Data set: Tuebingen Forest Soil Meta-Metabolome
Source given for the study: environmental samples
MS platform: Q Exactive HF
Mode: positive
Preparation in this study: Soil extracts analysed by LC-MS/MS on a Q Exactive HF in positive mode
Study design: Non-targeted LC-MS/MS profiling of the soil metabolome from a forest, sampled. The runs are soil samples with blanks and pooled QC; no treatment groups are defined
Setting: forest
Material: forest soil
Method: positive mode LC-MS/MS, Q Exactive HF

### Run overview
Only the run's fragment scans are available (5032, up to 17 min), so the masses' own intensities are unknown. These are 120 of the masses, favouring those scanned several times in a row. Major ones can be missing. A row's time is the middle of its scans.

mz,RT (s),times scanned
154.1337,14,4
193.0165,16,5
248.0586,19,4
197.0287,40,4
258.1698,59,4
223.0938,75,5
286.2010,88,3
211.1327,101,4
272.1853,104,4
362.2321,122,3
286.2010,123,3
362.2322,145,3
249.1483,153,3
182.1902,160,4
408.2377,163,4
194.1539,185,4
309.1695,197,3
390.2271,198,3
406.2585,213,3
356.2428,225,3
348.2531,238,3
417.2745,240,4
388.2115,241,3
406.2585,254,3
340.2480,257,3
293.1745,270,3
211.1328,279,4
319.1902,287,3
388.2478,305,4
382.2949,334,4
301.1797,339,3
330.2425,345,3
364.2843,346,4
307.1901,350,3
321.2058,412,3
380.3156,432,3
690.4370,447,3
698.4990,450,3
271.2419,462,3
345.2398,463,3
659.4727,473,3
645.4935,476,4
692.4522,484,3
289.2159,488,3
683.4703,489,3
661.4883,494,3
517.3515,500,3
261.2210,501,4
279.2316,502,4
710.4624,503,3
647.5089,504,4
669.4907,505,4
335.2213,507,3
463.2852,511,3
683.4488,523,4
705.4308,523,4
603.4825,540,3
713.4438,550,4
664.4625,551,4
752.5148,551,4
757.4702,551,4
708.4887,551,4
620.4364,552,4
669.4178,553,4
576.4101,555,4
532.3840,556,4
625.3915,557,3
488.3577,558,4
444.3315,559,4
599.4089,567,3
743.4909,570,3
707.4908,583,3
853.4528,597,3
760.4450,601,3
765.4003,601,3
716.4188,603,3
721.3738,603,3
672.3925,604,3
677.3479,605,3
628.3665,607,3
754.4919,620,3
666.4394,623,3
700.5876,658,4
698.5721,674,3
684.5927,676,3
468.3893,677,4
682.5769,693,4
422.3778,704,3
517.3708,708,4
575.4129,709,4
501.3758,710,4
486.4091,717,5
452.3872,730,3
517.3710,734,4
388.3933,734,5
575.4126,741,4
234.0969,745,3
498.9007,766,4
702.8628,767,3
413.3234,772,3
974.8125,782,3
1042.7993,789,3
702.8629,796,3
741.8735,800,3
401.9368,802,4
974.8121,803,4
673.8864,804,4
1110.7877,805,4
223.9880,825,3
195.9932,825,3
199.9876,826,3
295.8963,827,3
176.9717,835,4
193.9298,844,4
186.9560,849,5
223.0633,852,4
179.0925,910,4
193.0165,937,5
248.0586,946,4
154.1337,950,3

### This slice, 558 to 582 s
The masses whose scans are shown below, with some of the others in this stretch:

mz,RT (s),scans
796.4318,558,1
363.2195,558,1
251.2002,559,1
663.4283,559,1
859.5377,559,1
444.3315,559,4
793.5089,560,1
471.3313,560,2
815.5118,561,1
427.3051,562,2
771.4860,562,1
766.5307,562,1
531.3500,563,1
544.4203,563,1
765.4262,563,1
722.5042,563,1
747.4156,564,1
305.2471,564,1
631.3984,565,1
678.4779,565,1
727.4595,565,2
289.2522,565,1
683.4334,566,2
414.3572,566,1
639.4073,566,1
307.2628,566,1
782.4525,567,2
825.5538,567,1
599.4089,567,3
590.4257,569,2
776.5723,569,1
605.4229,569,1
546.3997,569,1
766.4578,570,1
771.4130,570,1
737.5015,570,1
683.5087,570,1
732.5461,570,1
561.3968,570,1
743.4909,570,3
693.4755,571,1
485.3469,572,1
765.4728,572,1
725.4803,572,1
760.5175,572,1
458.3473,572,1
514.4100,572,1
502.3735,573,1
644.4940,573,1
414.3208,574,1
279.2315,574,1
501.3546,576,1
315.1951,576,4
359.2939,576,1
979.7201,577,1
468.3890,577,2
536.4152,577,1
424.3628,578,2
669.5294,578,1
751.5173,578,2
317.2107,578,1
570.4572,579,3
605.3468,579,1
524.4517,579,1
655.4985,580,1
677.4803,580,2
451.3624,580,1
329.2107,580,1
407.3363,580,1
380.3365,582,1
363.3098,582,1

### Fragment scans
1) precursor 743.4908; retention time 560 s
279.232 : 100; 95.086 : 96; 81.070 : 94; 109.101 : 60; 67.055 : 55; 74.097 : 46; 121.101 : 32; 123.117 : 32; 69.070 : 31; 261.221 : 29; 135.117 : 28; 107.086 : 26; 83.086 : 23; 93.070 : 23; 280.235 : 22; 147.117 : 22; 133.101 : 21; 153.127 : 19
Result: Fragments with one fitting formula: 153.127 C10H17O+, 109.101 C8H13+, 107.086 C8H11+, 95.086 C7H11+, 93.070 C7H9+, 83.086 C6H11+, 81.070 C6H9+, 74.097 C4H12N+.

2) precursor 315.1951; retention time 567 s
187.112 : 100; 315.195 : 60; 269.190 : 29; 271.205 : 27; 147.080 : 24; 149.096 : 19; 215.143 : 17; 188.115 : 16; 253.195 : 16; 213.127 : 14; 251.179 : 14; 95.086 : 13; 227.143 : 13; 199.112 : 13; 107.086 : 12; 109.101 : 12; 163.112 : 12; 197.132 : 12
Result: The ion is C20H27O3+. Class: Prenol lipids.
Fragment ions:
  95.086 C7H11+
  107.086 C8H11+
  109.101 C8H13+
  163.112 C11H15O+
  187.112 C13H15O+
  197.132 C15H17+
  199.112 C14H15O+
  213.127 C15H17O+
  215.143 C15H19O+
  227.143 C16H19O+ (loss of C4H8O2)
  251.179 C19H23+ (loss of CH2O2 + H2O)
  253.195 C19H25+ (loss of CH2O3)
  269.190 C19H25O+ (loss of CH2O2)
  315.195 C20H27O3+ precursor

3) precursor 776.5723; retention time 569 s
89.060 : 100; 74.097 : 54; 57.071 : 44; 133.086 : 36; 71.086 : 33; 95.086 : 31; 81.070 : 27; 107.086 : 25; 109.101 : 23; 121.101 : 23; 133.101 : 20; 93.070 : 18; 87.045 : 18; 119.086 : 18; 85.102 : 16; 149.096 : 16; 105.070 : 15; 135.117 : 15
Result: Tentative composition C38H82NO14+.
Fragment ions:
  57.071 C4H9+
  71.086 C5H11+
  81.070 C6H9+
  85.102 C6H13+
  87.045 C4H7O2+
  89.060 C4H9O2+
  93.070 C7H9+
  95.086 C7H11+
  105.070 C8H9+
  107.086 C8H11+
  109.101 C8H13+
  119.086 C9H11+

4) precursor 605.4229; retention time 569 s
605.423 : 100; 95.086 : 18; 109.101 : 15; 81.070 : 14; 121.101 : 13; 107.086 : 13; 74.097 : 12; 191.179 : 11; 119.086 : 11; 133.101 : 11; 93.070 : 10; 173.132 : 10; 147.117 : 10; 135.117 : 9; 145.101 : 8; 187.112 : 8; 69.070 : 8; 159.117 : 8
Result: Tentatively Polidocanol, CCCCCCCCCCCCOCCOCCOCCOCCOCCOCCOCCOCCOCCO or a related isomer (C30H62O10, [M+Na]+). Another ion of the same compound would help confirm this.
Fragment ions:
  69.070 C5H9+
  81.070 C6H9+
  93.070 C7H9+
  95.086 C7H11+
  107.086 C8H11+
  109.101 C8H13+
  119.086 C9H11+
  187.112 C13H15O+
  191.179 C14H23+
  605.423 C30H62NaO10+ precursor

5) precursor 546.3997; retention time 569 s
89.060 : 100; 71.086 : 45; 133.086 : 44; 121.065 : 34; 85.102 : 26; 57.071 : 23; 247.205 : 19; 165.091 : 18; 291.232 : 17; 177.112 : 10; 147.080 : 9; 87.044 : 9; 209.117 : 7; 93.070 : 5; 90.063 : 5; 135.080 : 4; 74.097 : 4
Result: Tentatively CCCCCCCCCc1ccc(OCCOCCOCCOCCOCCOCCOCCO)cc1 (C29H52O8, [M+NH4]+). Class: Phenol ethers.
Chance of each structure for C29H52O8 [M+NH4]+:
  CCCCCCCCCc1ccc(OCCOCCOCCOCCOCCOCCOCCO)cc1: 0.54
  CCCCCCC(C)(C)c1ccc(OCCOCCOCCOCCOCCOCCOCCO)cc1: 0.09
  CCC(C)CCC(CC)c1ccc(OCCOCCOCCOCCOCCOCCOCCO)cc1: 0.04
  none of these: 0.33
Fragment ions:
  57.071 C4H9+
  71.086 C5H11+
  85.102 C6H13+
  87.044 C4H7O2+
  93.070 C7H9+
  121.065 C8H9O+
  135.080 C9H11O+
  165.091 C10H13O2+
  209.117 C12H17O3+
  247.205 C17H27O+
  291.232 C19H31O2+

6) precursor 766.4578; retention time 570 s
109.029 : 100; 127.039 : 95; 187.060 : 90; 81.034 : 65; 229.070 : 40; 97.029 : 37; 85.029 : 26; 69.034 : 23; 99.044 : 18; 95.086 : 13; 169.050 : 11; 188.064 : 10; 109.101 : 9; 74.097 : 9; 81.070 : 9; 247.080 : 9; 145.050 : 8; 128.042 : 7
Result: Ion C37H68NO15+, likely [M+NH4]+ of C37H64O15; structure open.
Fragment ions:
  69.034 C4H5O+
  81.034 C5H5O+
  81.070 C6H9+
  85.029 C4H5O2+
  95.086 C7H11+
  97.029 C5H5O2+
  99.044 C5H7O2+
  109.029 C6H5O2+
  109.101 C8H13+
  127.039 C6H7O3+
  145.050 C6H9O4+
  169.050 C8H9O4+
  187.060 C8H11O5+
  229.070 C10H13O6+

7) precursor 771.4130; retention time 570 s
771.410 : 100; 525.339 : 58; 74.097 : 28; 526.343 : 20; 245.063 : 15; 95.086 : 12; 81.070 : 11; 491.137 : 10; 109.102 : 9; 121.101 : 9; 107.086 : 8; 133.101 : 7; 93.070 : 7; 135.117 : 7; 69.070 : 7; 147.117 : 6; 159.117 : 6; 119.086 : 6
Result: Appears at about the same time as scan 6, and the two masses fit one molecule, C37H64O15, as [M+NH4]+ there and [M+Na]+ here. The ion is then C37H64NaO15+.
Fragment ions:
  69.070 C5H9+
  81.070 C6H9+
  93.070 C7H9+
  95.086 C7H11+
  107.086 C8H11+
  109.102 C8H13+
  119.086 C9H11+
  245.063 C8H14NaO7+
  491.137 C18H28NaO14+
  525.339 C27H50NaO8+
  771.410 C37H64NaO15+ precursor

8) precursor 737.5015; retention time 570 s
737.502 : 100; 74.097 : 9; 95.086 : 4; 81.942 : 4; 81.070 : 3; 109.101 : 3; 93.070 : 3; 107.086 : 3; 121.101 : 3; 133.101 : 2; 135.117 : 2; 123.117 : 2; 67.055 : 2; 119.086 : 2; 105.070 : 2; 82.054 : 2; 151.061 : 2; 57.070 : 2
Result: The ion is C36H74NaO13+. Class: Organooxygen compounds. Another ion of the same compound would help confirm this.
Fragment ions:
  57.070 C4H9+
  67.055 C5H7+
  81.070 C6H9+
  93.070 C7H9+
  95.086 C7H11+
  105.070 C8H9+
  107.086 C8H11+
  109.101 C8H13+
  119.086 C9H11+
  737.502 C36H74NaO13+ precursor

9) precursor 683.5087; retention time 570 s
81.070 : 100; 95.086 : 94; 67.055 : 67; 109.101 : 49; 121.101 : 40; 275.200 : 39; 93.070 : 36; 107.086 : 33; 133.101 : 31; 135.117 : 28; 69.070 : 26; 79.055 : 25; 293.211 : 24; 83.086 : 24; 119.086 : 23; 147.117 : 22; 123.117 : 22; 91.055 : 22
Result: Fragments with one fitting formula: 119.086 C9H11+, 109.101 C8H13+, 107.086 C8H11+, 95.086 C7H11+, 93.070 C7H9+, 91.055 C7H7+, 83.086 C6H11+, 81.070 C6H9+, 79.055 C6H7+. Possible markers: 91.055 (benzyl or tropylium).

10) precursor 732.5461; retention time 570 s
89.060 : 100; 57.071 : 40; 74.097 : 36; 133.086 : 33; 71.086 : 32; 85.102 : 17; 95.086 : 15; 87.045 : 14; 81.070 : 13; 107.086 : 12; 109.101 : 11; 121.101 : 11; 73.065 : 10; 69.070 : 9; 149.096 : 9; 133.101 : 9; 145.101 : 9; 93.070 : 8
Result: The ion is C36H78NO13+. Class: Organooxygen compounds.
Fragment ions:
  57.071 C4H9+
  69.070 C5H9+
  71.086 C5H11+
  73.065 C4H9O+
  81.070 C6H9+
  85.102 C6H13+
  87.045 C4H7O2+
  89.060 C4H9O2+
  93.070 C7H9+
  95.086 C7H11+
  107.086 C8H11+
  109.101 C8H13+

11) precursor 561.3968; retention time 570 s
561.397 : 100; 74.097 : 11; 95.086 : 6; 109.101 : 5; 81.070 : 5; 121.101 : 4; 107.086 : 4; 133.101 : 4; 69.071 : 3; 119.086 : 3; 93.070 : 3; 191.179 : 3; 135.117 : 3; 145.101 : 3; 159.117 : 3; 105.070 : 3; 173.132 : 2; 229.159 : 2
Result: Tentative composition C28H58NaO9+. Another ion of the same compound would help confirm this.
Fragment ions:
  69.071 C5H9+
  81.070 C6H9+
  93.070 C7H9+
  95.086 C7H11+
  105.070 C8H9+
  107.086 C8H11+
  109.101 C8H13+
  119.086 C9H11+
  191.179 C14H23+
  229.159 C16H21O+
  561.397 C28H58NaO9+ precursor

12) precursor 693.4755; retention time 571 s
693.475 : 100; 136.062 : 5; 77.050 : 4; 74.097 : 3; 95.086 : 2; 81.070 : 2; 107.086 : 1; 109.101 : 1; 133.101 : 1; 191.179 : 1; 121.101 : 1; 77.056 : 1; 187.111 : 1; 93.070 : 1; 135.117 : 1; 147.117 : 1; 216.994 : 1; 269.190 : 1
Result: Tentative composition C34H70NaO12+. Another ion of the same compound would help confirm this.
Fragment ions:
  81.070 C6H9+
  93.070 C7H9+
  95.086 C7H11+
  107.086 C8H11+
  109.101 C8H13+
  187.111 C13H15O+
  191.179 C14H23+
  269.190 C19H25O+
  693.475 C34H70NaO12+ precursor

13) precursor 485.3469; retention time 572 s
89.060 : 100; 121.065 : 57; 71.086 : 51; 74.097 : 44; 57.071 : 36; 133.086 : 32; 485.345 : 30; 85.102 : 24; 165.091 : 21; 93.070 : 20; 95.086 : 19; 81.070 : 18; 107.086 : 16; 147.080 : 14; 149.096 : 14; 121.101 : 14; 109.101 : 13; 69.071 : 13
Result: Tentatively CCCCCCCCCc1ccc(OCCOCCOCCOCCOCCOCCO)cc1 or a related isomer (C27H48O7, [M+H]+).
Chance of each structure for C27H48O7 [M+H]+:
  CCCCCCCCCc1ccc(OCCOCCOCCOCCOCCOCCO)cc1: 0.37
  CCCCCCCCCc1ccccc1OCCOCCOCCOCCOCCOCCO: 0.05
  CCCCCCC(C)(C)c1ccc(OCCOCCOCCOCCOCCOCCO)cc1: 0.04
  none of these: 0.54
Fragment ions:
  57.071 C4H9+
  69.071 C5H9+
  71.086 C5H11+
  81.070 C6H9+
  85.102 C6H13+
  93.070 C7H9+
  95.086 C7H11+
  107.086 C8H11+
  109.101 C8H13+
  121.065 C8H9O+
  165.091 C10H13O2+
  485.345 C27H49O7+ precursor

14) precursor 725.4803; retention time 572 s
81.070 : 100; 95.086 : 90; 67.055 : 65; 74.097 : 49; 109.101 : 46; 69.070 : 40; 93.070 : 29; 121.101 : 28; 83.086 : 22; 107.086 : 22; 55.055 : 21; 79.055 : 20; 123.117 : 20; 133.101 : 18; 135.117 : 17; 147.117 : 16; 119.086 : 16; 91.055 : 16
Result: Fragments with one fitting formula: 119.086 C9H11+, 109.101 C8H13+, 107.086 C8H11+, 95.086 C7H11+, 93.070 C7H9+, 91.055 C7H7+, 83.086 C6H11+, 81.070 C6H9+, 79.055 C6H7+, 74.097 C4H12N+, 69.070 C5H9+. Possible markers: 91.055 (benzyl or tropylium).

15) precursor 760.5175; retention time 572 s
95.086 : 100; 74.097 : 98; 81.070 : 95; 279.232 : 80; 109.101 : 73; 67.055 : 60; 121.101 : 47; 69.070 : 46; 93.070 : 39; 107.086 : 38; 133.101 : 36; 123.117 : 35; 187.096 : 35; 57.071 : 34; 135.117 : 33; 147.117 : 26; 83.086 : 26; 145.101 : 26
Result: Fragments with one fitting formula: 109.101 C8H13+, 107.086 C8H11+, 95.086 C7H11+, 93.070 C7H9+, 83.086 C6H11+, 81.070 C6H9+, 74.097 C4H12N+.

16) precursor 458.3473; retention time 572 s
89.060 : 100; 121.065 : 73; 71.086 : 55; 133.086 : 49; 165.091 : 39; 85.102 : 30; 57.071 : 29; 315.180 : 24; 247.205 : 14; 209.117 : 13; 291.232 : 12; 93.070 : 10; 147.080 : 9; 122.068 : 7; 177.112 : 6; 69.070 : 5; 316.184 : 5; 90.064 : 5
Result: Ion C25H48NO6+, likely [M+NH4]+ of C25H44O6; structure open.
Chance of each structure for C25H44O6 [M+NH4]+:
  CCCCCCC(C)(C)c1ccc(OCCOCCOCCOCCOCCO)cc1: 0.15
  CCCCCCCCCc1ccc(OCCOCCOCCOCCOCCO)cc1: 0.12
  none of these: 0.73
Fragment ions:
  57.071 C4H9+
  69.070 C5H9+
  71.086 C5H11+
  85.102 C6H13+
  93.070 C7H9+
  121.065 C8H9O+
  165.091 C10H13O2+
  209.117 C12H17O3+
  247.205 C17H27O+
  315.180 C16H27O6+

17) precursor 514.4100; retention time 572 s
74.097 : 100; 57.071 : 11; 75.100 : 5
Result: Ranked ion formulas (unconfirmed): C29H56NO6+ 0.79. Fragments with one fitting formula: 74.097 C4H12N+.

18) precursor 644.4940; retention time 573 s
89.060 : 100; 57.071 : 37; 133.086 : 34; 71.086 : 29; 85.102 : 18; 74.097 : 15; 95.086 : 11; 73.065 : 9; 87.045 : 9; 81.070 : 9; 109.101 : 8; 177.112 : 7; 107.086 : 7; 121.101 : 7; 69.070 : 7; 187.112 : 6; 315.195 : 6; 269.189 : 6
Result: Ion C32H70NO11+, likely [M+NH4]+ of C32H66O11; structure open. Class: Organooxygen compounds.
Chance of each structure for C32H66O11 [M+NH4]+:
  CCCCCCCCCCCCOCCOCCOCCOCCOCCOCCOCCOCCOCCOCCO: 0.53
  none of these: 0.47
Fragment ions:
  57.071 C4H9+
  69.070 C5H9+
  71.086 C5H11+
  73.065 C4H9O+
  81.070 C6H9+
  85.102 C6H13+
  87.045 C4H7O2+
  89.060 C4H9O2+
  95.086 C7H11+
  107.086 C8H11+
  109.101 C8H13+
  177.112 C8H17O4+
  187.112 C13H15O+
  269.189 C19H25O+

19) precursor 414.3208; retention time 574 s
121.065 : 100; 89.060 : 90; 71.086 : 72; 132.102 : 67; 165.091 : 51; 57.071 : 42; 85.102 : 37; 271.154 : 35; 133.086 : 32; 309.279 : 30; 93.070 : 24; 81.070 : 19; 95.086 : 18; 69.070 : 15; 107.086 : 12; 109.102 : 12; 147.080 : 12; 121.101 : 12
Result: The ion is C23H44NO5+.
Fragment ions:
  57.071 C4H9+
  69.070 C5H9+
  71.086 C5H11+
  81.070 C6H9+
  85.102 C6H13+
  93.070 C7H9+
  95.086 C7H11+
  107.086 C8H11+
  109.102 C8H13+
  121.065 C8H9O+
  165.091 C10H13O2+
  271.154 C14H23O5+
  309.279 C20H37O2+

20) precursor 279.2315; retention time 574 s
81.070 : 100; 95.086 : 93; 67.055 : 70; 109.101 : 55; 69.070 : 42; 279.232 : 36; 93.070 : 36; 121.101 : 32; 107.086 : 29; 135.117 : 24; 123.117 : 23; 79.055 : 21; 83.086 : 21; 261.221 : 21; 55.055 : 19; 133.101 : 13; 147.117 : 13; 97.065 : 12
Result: The ion is C18H31O2+. Class: Fatty Acyls.
Fragment ions:
  55.055 C4H7+
  67.055 C5H7+
  69.070 C5H9+
  79.055 C6H7+
  81.070 C6H9+
  83.086 C6H11+
  93.070 C7H9+
  95.086 C7H11+
  97.065 C6H9O+
  107.086 C8H11+
  109.101 C8H13+
  261.221 C18H29O+ (loss of H2O)
  279.232 C18H31O2+ precursor

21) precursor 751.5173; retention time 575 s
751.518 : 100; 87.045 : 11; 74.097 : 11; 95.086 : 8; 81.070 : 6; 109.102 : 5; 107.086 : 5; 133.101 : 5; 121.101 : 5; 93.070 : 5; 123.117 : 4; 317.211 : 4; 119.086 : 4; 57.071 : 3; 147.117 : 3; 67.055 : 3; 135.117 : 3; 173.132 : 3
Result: Tentative composition C37H76NaO13+. Another ion of the same compound would help confirm this.
Fragment ions:
  57.071 C4H9+
  67.055 C5H7+
  81.070 C6H9+
  87.045 C4H7O2+
  93.070 C7H9+
  95.086 C7H11+
  107.086 C8H11+
  109.102 C8H13+
  119.086 C9H11+
  317.211 C20H29O3+
  751.518 C37H76NaO13+ precursor

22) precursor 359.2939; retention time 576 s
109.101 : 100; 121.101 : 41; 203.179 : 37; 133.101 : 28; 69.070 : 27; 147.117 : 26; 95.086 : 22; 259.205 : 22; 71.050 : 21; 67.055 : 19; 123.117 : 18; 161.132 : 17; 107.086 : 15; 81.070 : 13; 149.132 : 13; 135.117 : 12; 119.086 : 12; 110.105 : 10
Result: The ion is C24H39O2+.
Fragment ions:
  67.055 C5H7+
  69.070 C5H9+
  71.050 C4H7O+
  81.070 C6H9+
  95.086 C7H11+
  107.086 C8H11+
  109.101 C8H13+
  119.086 C9H11+
  149.132 C11H17+
  161.132 C12H17+
  203.179 C15H23+
  259.205 C18H27O+

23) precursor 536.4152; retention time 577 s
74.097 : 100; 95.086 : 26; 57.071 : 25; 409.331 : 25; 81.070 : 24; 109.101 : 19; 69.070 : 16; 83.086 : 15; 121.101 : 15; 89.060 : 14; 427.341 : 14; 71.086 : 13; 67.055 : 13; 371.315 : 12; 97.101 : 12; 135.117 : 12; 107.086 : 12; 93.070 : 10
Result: The ion is C28H58NO8+. Class: Glycerolipids.
Fragment ions:
  57.071 C4H9+
  67.055 C5H7+
  69.070 C5H9+
  71.086 C5H11+
  81.070 C6H9+
  83.086 C6H11+
  93.070 C7H9+
  95.086 C7H11+
  97.101 C7H13+
  107.086 C8H11+
  109.101 C8H13+

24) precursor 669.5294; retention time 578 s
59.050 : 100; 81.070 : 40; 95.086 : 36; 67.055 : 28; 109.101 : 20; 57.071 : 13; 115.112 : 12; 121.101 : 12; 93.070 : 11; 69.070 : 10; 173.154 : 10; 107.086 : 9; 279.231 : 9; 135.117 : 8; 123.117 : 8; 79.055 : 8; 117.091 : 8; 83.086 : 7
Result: Fragments with one fitting formula: 173.154 C10H21O2+, 117.091 C6H13O2+, 115.112 C7H15O+, 109.101 C8H13+, 107.086 C8H11+, 95.086 C7H11+, 93.070 C7H9+, 83.086 C6H11+, 81.070 C6H9+, 79.055 C6H7+, 69.070 C5H9+.

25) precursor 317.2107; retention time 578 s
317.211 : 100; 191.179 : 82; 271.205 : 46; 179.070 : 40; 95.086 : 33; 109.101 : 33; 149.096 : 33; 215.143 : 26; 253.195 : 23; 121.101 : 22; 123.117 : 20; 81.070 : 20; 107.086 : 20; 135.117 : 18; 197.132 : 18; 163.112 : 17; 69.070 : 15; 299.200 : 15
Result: The ion is C20H29O3+.
Fragment ions:
  69.070 C5H9+
  81.070 C6H9+
  95.086 C7H11+
  107.086 C8H11+
  109.101 C8H13+
  163.112 C11H15O+
  179.070 C10H11O3+
  191.179 C14H23+
  197.132 C15H17+
  215.143 C15H19O+
  253.195 C19H25+ (loss of CH2O2 + H2O)
  271.205 C19H27O+ (loss of CH2O2)
  299.200 C20H27O2+ (loss of H2O)
  317.211 C20H29O3+ precursor

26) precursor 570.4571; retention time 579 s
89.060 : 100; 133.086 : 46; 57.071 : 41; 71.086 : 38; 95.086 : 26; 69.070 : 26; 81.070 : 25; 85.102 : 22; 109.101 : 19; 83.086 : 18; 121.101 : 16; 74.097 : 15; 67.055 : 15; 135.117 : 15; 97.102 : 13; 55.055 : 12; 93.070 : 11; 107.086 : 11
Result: Tentative composition C29H64NO9+.
Fragment ions:
  55.055 C4H7+
  57.071 C4H9+
  67.055 C5H7+
  69.070 C5H9+
  71.086 C5H11+
  81.070 C6H9+
  83.086 C6H11+
  85.102 C6H13+
  89.060 C4H9O2+
  93.070 C7H9+
  95.086 C7H11+
  97.102 C7H13+
  107.086 C8H11+
  109.101 C8H13+

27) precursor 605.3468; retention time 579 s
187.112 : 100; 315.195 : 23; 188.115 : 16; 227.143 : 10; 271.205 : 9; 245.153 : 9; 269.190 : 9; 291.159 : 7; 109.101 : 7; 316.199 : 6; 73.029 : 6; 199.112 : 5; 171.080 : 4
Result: Ranked ion formulas (unconfirmed): C37H49O7+ 0.74. The first would be C37H48O7 as [M+H]+. Under C37H49O7+: assigned product ions: 315.195 C20H27O3+, 291.159 C17H23O4+, 271.205 C19H27O+, 269.190 C19H25O+, 245.153 C16H21O2+, 227.143 C16H19O+, 199.112 C14H15O+, 187.112 C13H15O+, 171.080 C12H11O+, 109.101 C8H13+, 73.029 C3H5O2+.

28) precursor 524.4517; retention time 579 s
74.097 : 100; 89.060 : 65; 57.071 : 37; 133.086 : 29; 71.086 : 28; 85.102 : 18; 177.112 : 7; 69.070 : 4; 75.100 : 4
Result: The ion is C28H62NO7+. Class: Organooxygen compounds.
Fragment ions:
  57.071 C4H9+
  69.070 C5H9+
  71.086 C5H11+
  85.102 C6H13+

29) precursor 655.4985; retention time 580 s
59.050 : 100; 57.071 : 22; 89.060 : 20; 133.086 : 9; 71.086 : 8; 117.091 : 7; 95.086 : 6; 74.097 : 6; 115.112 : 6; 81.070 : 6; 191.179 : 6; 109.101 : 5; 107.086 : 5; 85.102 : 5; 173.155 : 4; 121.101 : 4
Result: The ion is C34H71O11+. Class: Organooxygen compounds.
Fragment ions:
  57.071 C4H9+
  59.050 C3H7O+
  71.086 C5H11+
  81.070 C6H9+
  85.102 C6H13+
  89.060 C4H9O2+
  95.086 C7H11+
  107.086 C8H11+
  109.101 C8H13+
  115.112 C7H15O+
  117.091 C6H13O2+
  173.155 C10H21O2+
  191.179 C14H23+

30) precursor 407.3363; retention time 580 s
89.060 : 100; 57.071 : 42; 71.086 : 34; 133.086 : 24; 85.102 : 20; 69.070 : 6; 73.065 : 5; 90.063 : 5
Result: Laureth-5, C22H46O6, [M+H]+, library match (level 2). SMILES CCCCCCCCCCCCOCCOCCOCCOCCOCCO Branching and double-bond position are not determined by this spectrum. Compound class: Organic oxygen compounds / Organooxygen compounds.
Fragment ions:
  57.071 C4H9+
  69.070 C5H9+
  71.086 C5H11+
  73.065 C4H9O+
  85.102 C6H13+

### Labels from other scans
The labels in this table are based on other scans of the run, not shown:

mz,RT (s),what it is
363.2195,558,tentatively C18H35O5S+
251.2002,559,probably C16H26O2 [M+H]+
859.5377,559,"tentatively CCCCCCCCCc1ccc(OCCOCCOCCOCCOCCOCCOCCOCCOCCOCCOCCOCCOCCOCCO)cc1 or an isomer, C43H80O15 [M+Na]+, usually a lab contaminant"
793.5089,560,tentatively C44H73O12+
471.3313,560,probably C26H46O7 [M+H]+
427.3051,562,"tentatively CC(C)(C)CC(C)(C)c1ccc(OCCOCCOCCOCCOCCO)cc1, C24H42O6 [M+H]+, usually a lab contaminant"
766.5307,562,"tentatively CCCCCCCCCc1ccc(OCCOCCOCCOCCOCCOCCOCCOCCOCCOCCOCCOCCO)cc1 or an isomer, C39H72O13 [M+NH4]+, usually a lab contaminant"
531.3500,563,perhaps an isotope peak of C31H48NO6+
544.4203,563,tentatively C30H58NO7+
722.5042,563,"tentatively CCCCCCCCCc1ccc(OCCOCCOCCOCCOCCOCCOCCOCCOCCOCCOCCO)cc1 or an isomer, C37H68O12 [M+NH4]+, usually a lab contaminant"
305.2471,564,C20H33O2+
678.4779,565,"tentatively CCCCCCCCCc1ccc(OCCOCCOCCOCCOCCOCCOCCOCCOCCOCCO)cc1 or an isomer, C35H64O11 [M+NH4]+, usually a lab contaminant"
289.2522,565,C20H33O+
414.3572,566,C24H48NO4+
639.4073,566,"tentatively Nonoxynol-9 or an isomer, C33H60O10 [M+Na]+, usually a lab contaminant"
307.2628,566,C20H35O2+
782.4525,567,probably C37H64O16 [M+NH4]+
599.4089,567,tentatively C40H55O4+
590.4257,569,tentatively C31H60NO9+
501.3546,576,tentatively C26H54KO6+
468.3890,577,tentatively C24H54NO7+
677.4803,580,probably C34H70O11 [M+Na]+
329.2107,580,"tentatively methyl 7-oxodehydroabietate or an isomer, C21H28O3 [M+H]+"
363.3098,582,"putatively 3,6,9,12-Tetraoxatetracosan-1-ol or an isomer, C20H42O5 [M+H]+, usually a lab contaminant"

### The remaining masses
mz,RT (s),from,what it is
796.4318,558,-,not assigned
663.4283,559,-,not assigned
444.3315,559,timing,"probably [M+NH4]+ of the molecule that gives 427.3051 (tentatively CC(C)(C)CC(C)(C)c1ccc(OCCOCCOCCOCCOCCO)cc1), usually a lab contaminant"
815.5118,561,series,"likely a PEG-type polymer or detergent, in a series with steps of C2H4O"
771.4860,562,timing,"probably [M+Na]+ of the molecule that gives 766.5307 (C39H72O13), usually a lab contaminant"
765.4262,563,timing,probably [M+H]+ of the molecule that gives 782.4525 (C37H64O16)
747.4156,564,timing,probably [M+H-H2O]+ of the molecule that gives 782.4525 (C37H64O16)
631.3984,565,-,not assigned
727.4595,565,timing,"probably [M+Na]+ of the molecule that gives 722.5042 (C37H68O12), usually a lab contaminant"
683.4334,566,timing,"probably [M+Na]+ of the molecule that gives 678.4779 (C35H64O11), usually a lab contaminant"
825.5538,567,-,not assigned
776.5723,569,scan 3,tentatively C38H82NO14+
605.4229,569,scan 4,"tentatively Polidocanol or an isomer, C30H62O10 [M+Na]+, usually a lab contaminant"
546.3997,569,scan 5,"tentatively CCCCCCCCCc1ccc(OCCOCCOCCOCCOCCOCCOCCO)cc1, C29H52O8 [M+NH4]+, usually a lab contaminant"
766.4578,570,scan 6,probably C37H64O15 [M+NH4]+
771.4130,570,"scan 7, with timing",probably [M+Na]+ of the molecule that gives 766.4578 (C37H64O15)
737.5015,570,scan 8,probably C36H74NaO13+
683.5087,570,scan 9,not assigned
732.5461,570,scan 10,C36H78NO13+
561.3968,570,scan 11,tentatively C28H58NaO9+
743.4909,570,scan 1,not assigned
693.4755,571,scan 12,tentatively C34H70NaO12+
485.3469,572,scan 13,"tentatively CCCCCCCCCc1ccc(OCCOCCOCCOCCOCCOCCO)cc1 or an isomer, C27H48O7 [M+H]+, usually a lab contaminant"
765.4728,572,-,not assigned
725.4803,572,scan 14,not assigned
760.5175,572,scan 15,not assigned
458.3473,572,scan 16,probably C25H44O6 [M+NH4]+
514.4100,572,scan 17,not assigned
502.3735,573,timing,"probably [M+NH4]+ of the molecule that gives 485.3469 (tentatively CCCCCCCCCc1ccc(OCCOCCOCCOCCOCCOCCO)cc1 or an isomer), usually a lab contaminant"
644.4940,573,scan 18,probably C32H66O11 [M+NH4]+
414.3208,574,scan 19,C23H44NO5+
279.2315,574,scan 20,C18H31O2+
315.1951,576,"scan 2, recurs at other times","C20H27O3+ (perhaps background, or a peak's tail)"
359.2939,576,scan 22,C24H39O2+
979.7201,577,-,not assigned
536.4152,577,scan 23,C28H58NO8+
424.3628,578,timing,"probably [M+NH4]+ of the molecule that gives 407.3363 (putatively Laureth-5 or an isomer), usually a lab contaminant"
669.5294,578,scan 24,not assigned
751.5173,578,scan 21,tentatively C37H76NaO13+
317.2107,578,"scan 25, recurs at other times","C20H29O3+ (perhaps background, or a peak's tail)"
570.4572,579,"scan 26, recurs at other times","tentatively C29H64NO9+ (perhaps background, or a peak's tail)"
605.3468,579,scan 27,not assigned
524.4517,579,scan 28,C28H62NO7+
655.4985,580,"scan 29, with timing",probably [M+H]+ of the molecule that gives 677.4803 (C34H70O11)
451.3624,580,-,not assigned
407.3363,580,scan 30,"putatively Laureth-5 or an isomer, C22H46O6 [M+H]+, usually a lab contaminant"
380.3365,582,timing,"probably [M+NH4]+ of the molecule that gives 363.3098 (putatively 3,6,9,12-Tetraoxatetracosan-1-ol or an isomer), usually a lab contaminant"

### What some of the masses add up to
- At 562 s, 2 masses probably come from one molecule, tentatively CC(C)(C)CC(C)(C)c1ccc(OCCOCCOCCOCCOCCO)cc1 (C24H42O6), usually a lab contaminant: 427.3051 [M+H]+ and 444.3315 [M+NH4]+.
- At 562 s, 2 masses probably come from one molecule, tentatively CCCCCCCCCc1ccc(OCCOCCOCCOCCOCCOCCOCCOCCOCCOCCOCCOCCO)cc1 or an isomer (C39H72O13), usually a lab contaminant: 766.5307 [M+NH4]+ and 771.4860 [M+Na]+.
- At 563 s, 2 masses probably come from one molecule, tentatively CCCCCCCCCc1ccc(OCCOCCOCCOCCOCCOCCOCCOCCOCCOCCOCCO)cc1 or an isomer (C37H68O12), usually a lab contaminant: 722.5042 [M+NH4]+ and 727.4595 [M+Na]+.
- At 565 s, 2 masses probably come from one molecule, tentatively CCCCCCCCCc1ccc(OCCOCCOCCOCCOCCOCCOCCOCCOCCOCCO)cc1 or an isomer (C35H64O11), usually a lab contaminant: 678.4779 [M+NH4]+ and 683.4334 [M+Na]+.
- At 567 s, 3 masses probably come from one molecule, C37H64O16: 782.4525 [M+NH4]+, 765.4262 [M+H]+ and 747.4156 [M+H-H2O]+.
- At 570 s, 2 masses probably come from one molecule, C37H64O15: 766.4578 [M+NH4]+ and 771.4130 [M+Na]+.
- At 572 s, 2 masses probably come from one molecule, tentatively CCCCCCCCCc1ccc(OCCOCCOCCOCCOCCOCCO)cc1 or an isomer (C27H48O7), usually a lab contaminant: 485.3469 [M+H]+ and 502.3735 [M+NH4]+.
- At 580 s, 2 masses probably come from one molecule, C34H70O11: 677.4803 [M+Na]+ and 655.4985 [M+H]+.
- At 580 s, 2 masses probably come from one molecule, putatively Laureth-5 or an isomer (C22H46O6), usually a lab contaminant: 407.3363 [M+H]+ and 424.3628 [M+NH4]+.
- At 582 s, 2 masses probably come from one molecule, putatively 3,6,9,12-Tetraoxatetracosan-1-ol or an isomer (C20H42O5), usually a lab contaminant: 363.3098 [M+H]+ and 380.3365 [M+NH4]+.